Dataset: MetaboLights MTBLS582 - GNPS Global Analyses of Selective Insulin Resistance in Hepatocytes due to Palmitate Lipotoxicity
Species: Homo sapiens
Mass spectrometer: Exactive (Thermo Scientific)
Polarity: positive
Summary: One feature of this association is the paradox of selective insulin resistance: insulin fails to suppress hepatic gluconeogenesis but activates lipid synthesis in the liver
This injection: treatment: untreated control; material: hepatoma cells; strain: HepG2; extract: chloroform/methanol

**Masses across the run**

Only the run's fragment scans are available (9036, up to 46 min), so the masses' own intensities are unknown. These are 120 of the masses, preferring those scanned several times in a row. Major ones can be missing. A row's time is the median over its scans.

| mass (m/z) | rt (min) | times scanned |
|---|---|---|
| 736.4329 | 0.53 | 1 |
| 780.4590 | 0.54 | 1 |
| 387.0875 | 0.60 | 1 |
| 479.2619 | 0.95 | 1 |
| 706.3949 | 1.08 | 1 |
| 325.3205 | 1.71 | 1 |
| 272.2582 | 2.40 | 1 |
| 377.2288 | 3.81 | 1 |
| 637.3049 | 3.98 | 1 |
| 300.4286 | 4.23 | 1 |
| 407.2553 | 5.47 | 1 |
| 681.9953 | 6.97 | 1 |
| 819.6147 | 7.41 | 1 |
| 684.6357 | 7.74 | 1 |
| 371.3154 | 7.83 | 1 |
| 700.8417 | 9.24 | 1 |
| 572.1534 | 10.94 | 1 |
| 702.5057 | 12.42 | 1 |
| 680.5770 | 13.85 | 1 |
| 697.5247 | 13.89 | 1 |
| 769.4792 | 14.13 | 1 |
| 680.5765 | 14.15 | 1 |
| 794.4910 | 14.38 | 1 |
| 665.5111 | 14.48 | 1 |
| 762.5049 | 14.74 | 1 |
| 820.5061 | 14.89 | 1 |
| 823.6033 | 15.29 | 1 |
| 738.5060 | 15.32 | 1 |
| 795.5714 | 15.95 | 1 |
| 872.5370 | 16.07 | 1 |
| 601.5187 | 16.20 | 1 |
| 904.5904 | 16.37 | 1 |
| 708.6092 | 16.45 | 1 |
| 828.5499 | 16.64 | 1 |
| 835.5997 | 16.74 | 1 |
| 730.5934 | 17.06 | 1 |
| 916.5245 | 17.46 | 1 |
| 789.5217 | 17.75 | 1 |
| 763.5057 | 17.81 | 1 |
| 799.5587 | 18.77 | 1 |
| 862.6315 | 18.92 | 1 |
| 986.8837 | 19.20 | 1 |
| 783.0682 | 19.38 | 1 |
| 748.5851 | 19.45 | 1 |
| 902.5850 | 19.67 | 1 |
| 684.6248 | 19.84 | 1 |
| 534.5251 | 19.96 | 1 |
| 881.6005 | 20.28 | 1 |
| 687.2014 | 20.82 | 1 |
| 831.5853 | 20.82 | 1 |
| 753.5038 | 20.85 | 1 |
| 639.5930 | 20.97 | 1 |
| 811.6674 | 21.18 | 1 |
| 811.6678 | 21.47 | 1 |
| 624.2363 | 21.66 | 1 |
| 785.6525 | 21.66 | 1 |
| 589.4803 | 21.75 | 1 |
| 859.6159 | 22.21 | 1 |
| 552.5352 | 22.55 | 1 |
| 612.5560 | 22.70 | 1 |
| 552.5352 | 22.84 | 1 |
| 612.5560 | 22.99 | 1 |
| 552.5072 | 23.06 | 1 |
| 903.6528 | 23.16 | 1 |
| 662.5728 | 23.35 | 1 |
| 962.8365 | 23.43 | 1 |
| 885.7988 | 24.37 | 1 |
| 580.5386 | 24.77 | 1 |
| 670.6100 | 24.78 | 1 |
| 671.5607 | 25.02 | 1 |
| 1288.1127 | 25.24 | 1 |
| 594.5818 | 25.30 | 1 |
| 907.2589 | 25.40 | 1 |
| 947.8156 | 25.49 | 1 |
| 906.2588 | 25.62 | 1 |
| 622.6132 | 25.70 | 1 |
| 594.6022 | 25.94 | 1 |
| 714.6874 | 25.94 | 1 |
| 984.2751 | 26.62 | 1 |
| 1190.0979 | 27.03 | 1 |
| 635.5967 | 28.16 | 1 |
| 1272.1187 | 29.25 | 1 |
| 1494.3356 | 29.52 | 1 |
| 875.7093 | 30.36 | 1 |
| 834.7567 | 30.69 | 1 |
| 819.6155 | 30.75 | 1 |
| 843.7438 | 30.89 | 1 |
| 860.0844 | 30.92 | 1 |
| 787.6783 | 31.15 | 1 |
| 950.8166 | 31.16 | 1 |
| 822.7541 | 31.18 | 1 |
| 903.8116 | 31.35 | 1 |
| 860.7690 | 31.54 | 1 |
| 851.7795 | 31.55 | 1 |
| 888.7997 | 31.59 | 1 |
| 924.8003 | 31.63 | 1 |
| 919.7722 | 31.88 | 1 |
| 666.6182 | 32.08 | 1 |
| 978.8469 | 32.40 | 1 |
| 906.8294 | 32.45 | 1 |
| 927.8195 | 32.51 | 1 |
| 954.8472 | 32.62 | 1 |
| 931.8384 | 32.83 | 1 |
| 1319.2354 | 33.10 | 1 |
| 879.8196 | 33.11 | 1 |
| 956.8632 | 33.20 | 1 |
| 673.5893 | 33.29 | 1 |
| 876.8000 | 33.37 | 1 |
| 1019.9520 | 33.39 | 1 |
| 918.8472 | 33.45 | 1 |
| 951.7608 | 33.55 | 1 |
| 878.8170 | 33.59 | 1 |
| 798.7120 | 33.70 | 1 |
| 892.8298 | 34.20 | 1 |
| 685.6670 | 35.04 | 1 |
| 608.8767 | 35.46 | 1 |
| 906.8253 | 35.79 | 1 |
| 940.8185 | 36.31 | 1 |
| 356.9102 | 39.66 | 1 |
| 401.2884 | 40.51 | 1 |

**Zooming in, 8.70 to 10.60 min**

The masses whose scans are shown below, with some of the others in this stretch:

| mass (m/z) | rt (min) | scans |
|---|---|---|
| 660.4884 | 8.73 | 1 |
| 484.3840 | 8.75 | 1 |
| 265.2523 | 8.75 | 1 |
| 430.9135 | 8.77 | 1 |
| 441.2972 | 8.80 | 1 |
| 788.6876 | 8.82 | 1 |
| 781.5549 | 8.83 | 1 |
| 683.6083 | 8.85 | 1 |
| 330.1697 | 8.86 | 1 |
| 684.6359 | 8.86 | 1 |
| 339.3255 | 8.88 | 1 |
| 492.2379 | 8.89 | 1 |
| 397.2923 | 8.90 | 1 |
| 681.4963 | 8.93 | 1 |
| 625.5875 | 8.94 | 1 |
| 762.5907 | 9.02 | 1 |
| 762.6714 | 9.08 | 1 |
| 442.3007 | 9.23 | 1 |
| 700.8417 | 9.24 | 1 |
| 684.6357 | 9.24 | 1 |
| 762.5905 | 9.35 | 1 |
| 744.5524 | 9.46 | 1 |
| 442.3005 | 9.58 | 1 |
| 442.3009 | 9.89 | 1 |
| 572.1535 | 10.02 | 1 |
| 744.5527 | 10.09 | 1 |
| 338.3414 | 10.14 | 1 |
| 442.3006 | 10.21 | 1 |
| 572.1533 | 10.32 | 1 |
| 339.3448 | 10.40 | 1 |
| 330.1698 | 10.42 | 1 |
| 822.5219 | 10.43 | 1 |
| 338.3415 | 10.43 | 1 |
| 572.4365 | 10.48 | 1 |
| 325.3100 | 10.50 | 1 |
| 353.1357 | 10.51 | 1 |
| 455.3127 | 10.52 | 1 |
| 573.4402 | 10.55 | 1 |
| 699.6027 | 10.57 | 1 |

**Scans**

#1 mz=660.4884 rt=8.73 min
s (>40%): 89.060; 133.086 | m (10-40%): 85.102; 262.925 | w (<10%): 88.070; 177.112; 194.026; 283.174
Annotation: C32H70NO12+; most likely C32H66O12 as [M+NH4]+. No structure assigned. Likely class: Organooxygen compounds.
Peaks: 85.102 = C6H13+ | 89.060 = C4H9O2+ | 133.086 = C6H13O3+ | 177.112 = C8H17O4+
Ranked candidates for C32H66O12 [M+NH4]+: CCCCCCCCCCOCCOCCOCCOCCOCCOCCOCCOCCOCCOCCOCCO 0.47 | not listed 0.53

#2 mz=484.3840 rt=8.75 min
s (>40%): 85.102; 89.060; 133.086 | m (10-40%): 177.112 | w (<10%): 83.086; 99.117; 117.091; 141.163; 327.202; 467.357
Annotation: [M+NH4]+ of C24H50O8; a weak lead is CCCCCCCCCCOCCOCCOCCOCCOCCOCCOCCO or something close to it. Likely class: Organooxygen compounds.
Peaks: 83.086 = C6H11+ | 85.102 = C6H13+ | 89.060 = C4H9O2+ | 99.117 = C7H15+ | 117.091 = C6H13O2+ | 133.086 = C6H13O3+ | 327.202 = C14H31O8+

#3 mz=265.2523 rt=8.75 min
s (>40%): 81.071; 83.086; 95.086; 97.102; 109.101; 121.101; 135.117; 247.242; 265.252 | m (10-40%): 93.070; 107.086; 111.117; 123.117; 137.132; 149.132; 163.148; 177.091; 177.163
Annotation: Composition C18H33O+; not identified further. Likely class: Fatty Acyls.
Peaks: 81.071 = C6H9+ | 83.086 = C6H11+ | 93.070 = C7H9+ | 95.086 = C7H11+ | 97.102 = C7H13+ | 107.086 = C8H11+ | 109.101 = C8H13+ | 111.117 = C8H15+ | 121.101 = C9H13+ | 123.117 = C9H15+ | 135.117 = C10H15+ | 137.132 = C10H17+ | 149.132 = C11H17+ | 163.148 = C12H19+ | 177.163 = C13H21+ (C5H12O lost) | 265.252 = C18H33O+ precursor

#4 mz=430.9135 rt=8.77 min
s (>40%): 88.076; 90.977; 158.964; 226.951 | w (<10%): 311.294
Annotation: Likely salt cluster ion.

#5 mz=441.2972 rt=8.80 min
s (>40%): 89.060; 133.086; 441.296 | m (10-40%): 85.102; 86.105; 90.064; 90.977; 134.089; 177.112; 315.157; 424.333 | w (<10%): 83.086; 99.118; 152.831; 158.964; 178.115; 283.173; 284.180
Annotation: Formula candidates: C21H46O7P+, score 0.42. Small ions: 133.086 C6H13O3+, 89.060 C4H9O2+, 85.102 C6H13+, 83.086 C6H11+.

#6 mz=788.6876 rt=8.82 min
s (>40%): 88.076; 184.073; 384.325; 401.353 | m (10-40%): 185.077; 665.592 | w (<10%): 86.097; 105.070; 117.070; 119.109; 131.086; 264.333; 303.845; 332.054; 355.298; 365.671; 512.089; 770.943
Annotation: Small ions: 131.086 C10H11+, 105.070 C8H9+, 88.076 C4H10NO+.

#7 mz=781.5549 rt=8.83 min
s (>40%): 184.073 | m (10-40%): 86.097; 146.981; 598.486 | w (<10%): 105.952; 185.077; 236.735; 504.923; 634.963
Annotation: Tentatively the lipid PC 36:5 (C44H78NO8P, [M+H]+). The selected precursor is its M+1 isotope peak.

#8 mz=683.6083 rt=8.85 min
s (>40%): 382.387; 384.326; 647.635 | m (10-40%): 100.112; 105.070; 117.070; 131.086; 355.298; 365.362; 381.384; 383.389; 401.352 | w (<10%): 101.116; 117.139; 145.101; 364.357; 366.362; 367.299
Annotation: Precursor loses HCl to 647.635. Small ions: 131.086 C10H11+, 117.139 C6H17N2+, 117.070 C9H9+, 105.070 C8H9+, 100.112 C6H14N+.

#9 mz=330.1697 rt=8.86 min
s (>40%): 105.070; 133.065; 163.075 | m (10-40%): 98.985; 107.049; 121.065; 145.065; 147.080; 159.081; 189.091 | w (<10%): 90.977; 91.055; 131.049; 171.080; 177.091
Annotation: [M+NH4]+ of C19H20O4; a weak lead is c1cc(OCC2CO2)ccc1Cc1ccc(OCC2CO2)cc1 or something close to it. Likely class: Benzene and substituted derivatives.
Peaks: 105.070 = C8H9+ | 107.049 = C7H7O+ | 121.065 = C8H9O+ | 133.065 = C9H9O+ | 145.065 = C10H9O+ | 147.080 = C10H11O+ | 159.081 = C11H11O+ | 163.075 = C10H11O2+ | 177.091 = C11H13O2+ | 189.091 = C12H13O2+
Ranked candidates for C19H20O4 [M+NH4]+: c1cc(OCC2CO2)ccc1Cc1ccc(OCC2CO2)cc1 0.15 | c1ccc(OCC2CO2)c(Cc2ccccc2OCC2CO2)c1 0.12 | c1ccc(OCC2CO2)c(Cc2ccc(OCC3CO3)cc2)c1 0.07 | not listed 0.66

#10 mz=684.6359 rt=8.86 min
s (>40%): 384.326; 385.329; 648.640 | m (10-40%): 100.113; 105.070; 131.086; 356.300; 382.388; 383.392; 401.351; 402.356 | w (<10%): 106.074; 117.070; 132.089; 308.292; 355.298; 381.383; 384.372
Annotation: Small ions: 131.086 C10H11+, 117.070 C9H9+, 105.070 C8H9+, 100.113 C6H14N+.

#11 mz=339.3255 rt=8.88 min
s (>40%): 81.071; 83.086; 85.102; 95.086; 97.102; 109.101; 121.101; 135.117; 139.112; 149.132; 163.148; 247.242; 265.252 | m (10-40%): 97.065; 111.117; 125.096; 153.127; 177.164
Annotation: Composition C22H43O2+; not identified further. Likely class: Fatty Acyls.
Peaks: 81.071 = C6H9+ | 83.086 = C6H11+ | 85.102 = C6H13+ | 95.086 = C7H11+ | 97.065 = C6H9O+ | 97.102 = C7H13+ | 109.101 = C8H13+ | 111.117 = C8H15+ | 121.101 = C9H13+ | 125.096 = C8H13O+ | 135.117 = C10H15+ | 139.112 = C9H15O+ | 149.132 = C11H17+ | 153.127 = C10H17O+ | 163.148 = C12H19+ | 177.164 = C13H21+

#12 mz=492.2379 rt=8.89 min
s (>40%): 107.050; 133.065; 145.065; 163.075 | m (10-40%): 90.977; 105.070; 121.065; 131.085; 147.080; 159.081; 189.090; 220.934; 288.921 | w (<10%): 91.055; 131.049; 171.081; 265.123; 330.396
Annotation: C29H34NO6+; most likely C29H30O6 as [M+NH4]+. No structure assigned. Likely class: Benzene and substituted derivatives.
Peaks: 91.055 = C7H7+ | 105.070 = C8H9+ | 107.050 = C7H7O+ | 121.065 = C8H9O+ | 131.049 = C9H7O+ | 131.085 = C10H11+ | 133.065 = C9H9O+ | 145.065 = C10H9O+ | 147.080 = C10H11O+ | 159.081 = C11H11O+ | 163.075 = C10H11O2+ | 171.081 = C12H11O+ | 265.123 = C18H17O2+
Ranked candidates for C29H30O6 [M+NH4]+: c1ccc(OCC2CO2)c(Cc2cccc(Cc3ccccc3OCC3CO3)c2OCC2CO2)c1 0.09 | CC(c1ccc(OCC2CO2)cc1)(c1ccc(OCC2CO2)cc1)c1ccc(OCC2CO2)cc1 0.06 | c1cc(OCC2CO2)ccc1Cc1ccc(Cc2ccc(OCC3CO3)cc2)c(OCC2CO2)c1 0.04 | not listed 0.81

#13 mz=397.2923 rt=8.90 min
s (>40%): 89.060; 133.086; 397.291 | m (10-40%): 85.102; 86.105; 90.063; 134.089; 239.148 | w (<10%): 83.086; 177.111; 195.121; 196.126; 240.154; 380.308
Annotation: Small ions: 89.060 C4H9O2+, 85.102 C6H13+.

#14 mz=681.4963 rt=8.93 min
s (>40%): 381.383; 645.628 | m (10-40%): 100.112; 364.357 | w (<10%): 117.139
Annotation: Small ions: 117.139 C6H17N2+, 100.112 C6H14N+.

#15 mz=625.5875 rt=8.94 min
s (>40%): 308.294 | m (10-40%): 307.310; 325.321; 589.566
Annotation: Composition C38H77N2O4+; not identified further.

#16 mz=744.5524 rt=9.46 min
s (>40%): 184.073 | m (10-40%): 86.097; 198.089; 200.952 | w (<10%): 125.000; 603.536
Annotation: Composition C41H79NO8P+; not identified further.
Peaks: 86.097 = C5H12N+ | 184.073 = C5H15NO4P+ | 198.089 = C6H17NO4P+ | 603.536 = C39H71O4+

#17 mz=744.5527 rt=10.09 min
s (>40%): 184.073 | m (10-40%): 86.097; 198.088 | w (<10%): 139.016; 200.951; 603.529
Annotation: Composition C41H79NO8P+; not identified further.
Peaks: 86.097 = C5H12N+ | 184.073 = C5H15NO4P+

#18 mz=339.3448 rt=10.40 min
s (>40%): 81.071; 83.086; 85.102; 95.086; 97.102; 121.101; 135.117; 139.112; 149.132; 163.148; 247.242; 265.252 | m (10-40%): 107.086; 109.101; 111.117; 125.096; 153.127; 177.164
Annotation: Composition C22H44NO+; not identified further. Likely class: Fatty Acyls. The selected precursor is its M+1 isotope peak.

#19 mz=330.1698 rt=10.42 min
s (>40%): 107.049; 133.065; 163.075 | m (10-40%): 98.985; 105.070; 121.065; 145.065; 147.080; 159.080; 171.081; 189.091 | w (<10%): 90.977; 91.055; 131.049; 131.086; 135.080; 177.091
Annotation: [M+NH4]+ of C19H20O4; a weak lead is c1cc(OCC2CO2)ccc1Cc1ccc(OCC2CO2)cc1 or something close to it. Likely class: Benzene and substituted derivatives.
Peaks: 91.055 = C7H7+ | 105.070 = C8H9+ | 107.049 = C7H7O+ | 121.065 = C8H9O+ | 131.049 = C9H7O+ | 131.086 = C10H11+ | 133.065 = C9H9O+ | 135.080 = C9H11O+ | 145.065 = C10H9O+ | 147.080 = C10H11O+ | 159.080 = C11H11O+ | 163.075 = C10H11O2+ | 171.081 = C12H11O+ | 177.091 = C11H13O2+ | 189.091 = C12H13O2+
Ranked candidates for C19H20O4 [M+NH4]+: c1cc(OCC2CO2)ccc1Cc1ccc(OCC2CO2)cc1 0.15 | c1ccc(OCC2CO2)c(Cc2ccccc2OCC2CO2)c1 0.12 | c1ccc(OCC2CO2)c(Cc2ccc(OCC3CO3)cc2)c1 0.07 | not listed 0.66

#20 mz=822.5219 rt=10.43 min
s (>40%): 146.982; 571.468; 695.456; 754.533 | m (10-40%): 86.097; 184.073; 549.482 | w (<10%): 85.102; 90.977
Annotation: Small ions: 86.097 C5H12N+, 85.102 C6H13+.

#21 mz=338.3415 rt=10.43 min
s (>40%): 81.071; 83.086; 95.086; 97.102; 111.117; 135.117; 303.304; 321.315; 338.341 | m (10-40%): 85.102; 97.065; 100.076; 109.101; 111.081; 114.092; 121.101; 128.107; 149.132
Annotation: C22H44NO+; most likely C22H43NO as [M+H]+. No structure assigned. Likely class: Fatty Acyls.
Peaks: 81.071 = C6H9+ | 83.086 = C6H11+ | 85.102 = C6H13+ | 95.086 = C7H11+ | 97.065 = C6H9O+ | 97.102 = C7H13+ | 100.076 = C5H10NO+ | 109.101 = C8H13+ | 111.081 = C7H11O+ | 111.117 = C8H15+ | 114.092 = C6H12NO+ | 121.101 = C9H13+ | 128.107 = C7H14NO+ | 135.117 = C10H15+ | 149.132 = C11H17+ | 338.341 = C22H44NO+ precursor

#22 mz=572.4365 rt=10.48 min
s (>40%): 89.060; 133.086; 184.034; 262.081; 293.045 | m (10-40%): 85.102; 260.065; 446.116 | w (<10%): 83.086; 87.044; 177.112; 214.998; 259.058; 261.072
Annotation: Composition C28H62NO10+; not identified further.

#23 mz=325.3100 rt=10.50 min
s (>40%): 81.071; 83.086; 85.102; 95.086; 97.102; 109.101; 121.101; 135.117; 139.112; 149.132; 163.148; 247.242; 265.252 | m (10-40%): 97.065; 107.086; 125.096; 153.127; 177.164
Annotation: Composition C21H41O2+; not identified further. Likely class: Fatty Acyls.
Peaks: 81.071 = C6H9+ | 83.086 = C6H11+ | 85.102 = C6H13+ | 95.086 = C7H11+ | 97.065 = C6H9O+ | 97.102 = C7H13+ | 107.086 = C8H11+ | 109.101 = C8H13+ | 121.101 = C9H13+ | 125.096 = C8H13O+ | 135.117 = C10H15+ | 139.112 = C9H15O+ | 149.132 = C11H17+ | 153.127 = C10H17O+ | 163.148 = C12H19+ | 177.164 = C13H21+

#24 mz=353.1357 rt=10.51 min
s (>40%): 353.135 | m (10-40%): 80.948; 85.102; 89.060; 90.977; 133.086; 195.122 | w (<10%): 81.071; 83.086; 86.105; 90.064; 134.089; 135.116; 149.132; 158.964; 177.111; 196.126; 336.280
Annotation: Small ions: 133.086 C6H13O3+, 89.060 C4H9O2+, 85.102 C6H13+, 83.086 C6H11+, 81.071 C6H9+.

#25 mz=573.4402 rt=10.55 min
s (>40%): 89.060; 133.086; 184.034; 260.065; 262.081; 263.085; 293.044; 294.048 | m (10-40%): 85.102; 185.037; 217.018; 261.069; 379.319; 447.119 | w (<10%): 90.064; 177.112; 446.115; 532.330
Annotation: Composition C28H62NO10+; not identified further. The selected precursor is its M+1 isotope peak.

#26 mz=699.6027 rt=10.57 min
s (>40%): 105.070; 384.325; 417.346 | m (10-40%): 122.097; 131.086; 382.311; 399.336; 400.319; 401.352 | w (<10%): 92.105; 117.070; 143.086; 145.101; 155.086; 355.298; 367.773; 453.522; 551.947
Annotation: Tentative composition C44H79N2O4+.
Peaks: 105.070 = C8H9+ | 117.070 = C9H9+ | 122.097 = C8H12N+ | 131.086 = C10H11+ | 143.086 = C11H11+ | 145.101 = C11H13+ | 155.086 = C12H11+ | 355.298 = C20H39N2O3+ | 382.311 = C26H40NO+
Ranked candidates for C44H78N2O4 [M+H]+: CCCCCCC(O)CC=CCCCCCCCC(=O)NCc1cccc(CNC(=O)CCCCCCCCCCC(O)CCCCCC)c1 (in silico) 0.15 | not listed 0.85

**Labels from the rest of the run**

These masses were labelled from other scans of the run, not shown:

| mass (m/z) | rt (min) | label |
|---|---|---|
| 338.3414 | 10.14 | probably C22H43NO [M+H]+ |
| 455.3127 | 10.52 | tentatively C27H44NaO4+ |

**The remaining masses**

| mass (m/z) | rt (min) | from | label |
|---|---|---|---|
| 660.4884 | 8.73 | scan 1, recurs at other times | probably C32H66O12 [M+NH4]+ (perhaps background, or a peak's tail) |
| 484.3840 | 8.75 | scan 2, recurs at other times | tentatively CCCCCCCCCCOCCOCCOCCOCCOCCOCCOCCO or an isomer, C24H50O8 [M+NH4]+, usually a lab contaminant (perhaps background, or a peak's tail) |
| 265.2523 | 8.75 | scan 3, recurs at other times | C18H33O+ (perhaps background, or a peak's tail) |
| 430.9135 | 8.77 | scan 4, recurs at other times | probably a salt cluster ion (perhaps background, or a peak's tail) |
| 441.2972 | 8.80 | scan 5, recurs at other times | no label (perhaps background, or a peak's tail) |
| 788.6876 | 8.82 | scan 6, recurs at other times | no label (perhaps background, or a peak's tail) |
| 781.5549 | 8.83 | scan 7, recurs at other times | perhaps an isotope peak of C44H79NO8P+ (perhaps background, or a peak's tail) |
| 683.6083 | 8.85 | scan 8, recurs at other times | no label (perhaps background, or a peak's tail) |
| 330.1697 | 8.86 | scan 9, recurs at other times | tentatively c1cc(OCC2CO2)ccc1Cc1ccc(OCC2CO2)cc1 or an isomer, C19H20O4 [M+NH4]+, usually a lab contaminant (perhaps background, or a peak's tail) |
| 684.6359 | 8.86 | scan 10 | no label |
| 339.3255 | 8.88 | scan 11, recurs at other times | C22H43O2+ (perhaps background, or a peak's tail) |
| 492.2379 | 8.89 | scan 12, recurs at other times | probably C29H30O6 [M+NH4]+ (perhaps background, or a peak's tail) |
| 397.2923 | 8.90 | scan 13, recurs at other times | no label (perhaps background, or a peak's tail) |
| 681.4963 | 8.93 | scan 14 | no label |
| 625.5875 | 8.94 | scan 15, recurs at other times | probably C38H77N2O4+ (perhaps background, or a peak's tail) |
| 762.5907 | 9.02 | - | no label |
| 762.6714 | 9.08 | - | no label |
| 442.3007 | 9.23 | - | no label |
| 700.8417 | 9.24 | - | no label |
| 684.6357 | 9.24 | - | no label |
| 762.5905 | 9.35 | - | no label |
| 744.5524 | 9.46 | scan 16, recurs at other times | C41H79NO8P+ (perhaps background, or a peak's tail) |
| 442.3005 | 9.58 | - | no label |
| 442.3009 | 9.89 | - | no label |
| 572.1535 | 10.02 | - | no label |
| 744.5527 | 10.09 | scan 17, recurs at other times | C41H79NO8P+ (perhaps background, or a peak's tail) |
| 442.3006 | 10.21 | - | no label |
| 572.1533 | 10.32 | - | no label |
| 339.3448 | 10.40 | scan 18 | perhaps an isotope peak of C22H44NO+ |
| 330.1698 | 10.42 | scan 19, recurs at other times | tentatively c1cc(OCC2CO2)ccc1Cc1ccc(OCC2CO2)cc1 or an isomer, C19H20O4 [M+NH4]+, usually a lab contaminant (perhaps background, or a peak's tail) |
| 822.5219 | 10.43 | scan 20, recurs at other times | no label (perhaps background, or a peak's tail) |
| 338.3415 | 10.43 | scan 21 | probably C22H43NO [M+H]+ |
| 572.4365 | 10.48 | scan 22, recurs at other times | probably C28H62NO10+ (perhaps background, or a peak's tail) |
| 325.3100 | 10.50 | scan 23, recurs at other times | C21H41O2+ (perhaps background, or a peak's tail) |
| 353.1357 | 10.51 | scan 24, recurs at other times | no label (perhaps background, or a peak's tail) |
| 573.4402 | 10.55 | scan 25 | perhaps an isotope peak of C28H62NO10+ |
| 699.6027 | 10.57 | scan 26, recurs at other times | tentatively C44H79N2O4+ (perhaps background, or a peak's tail) |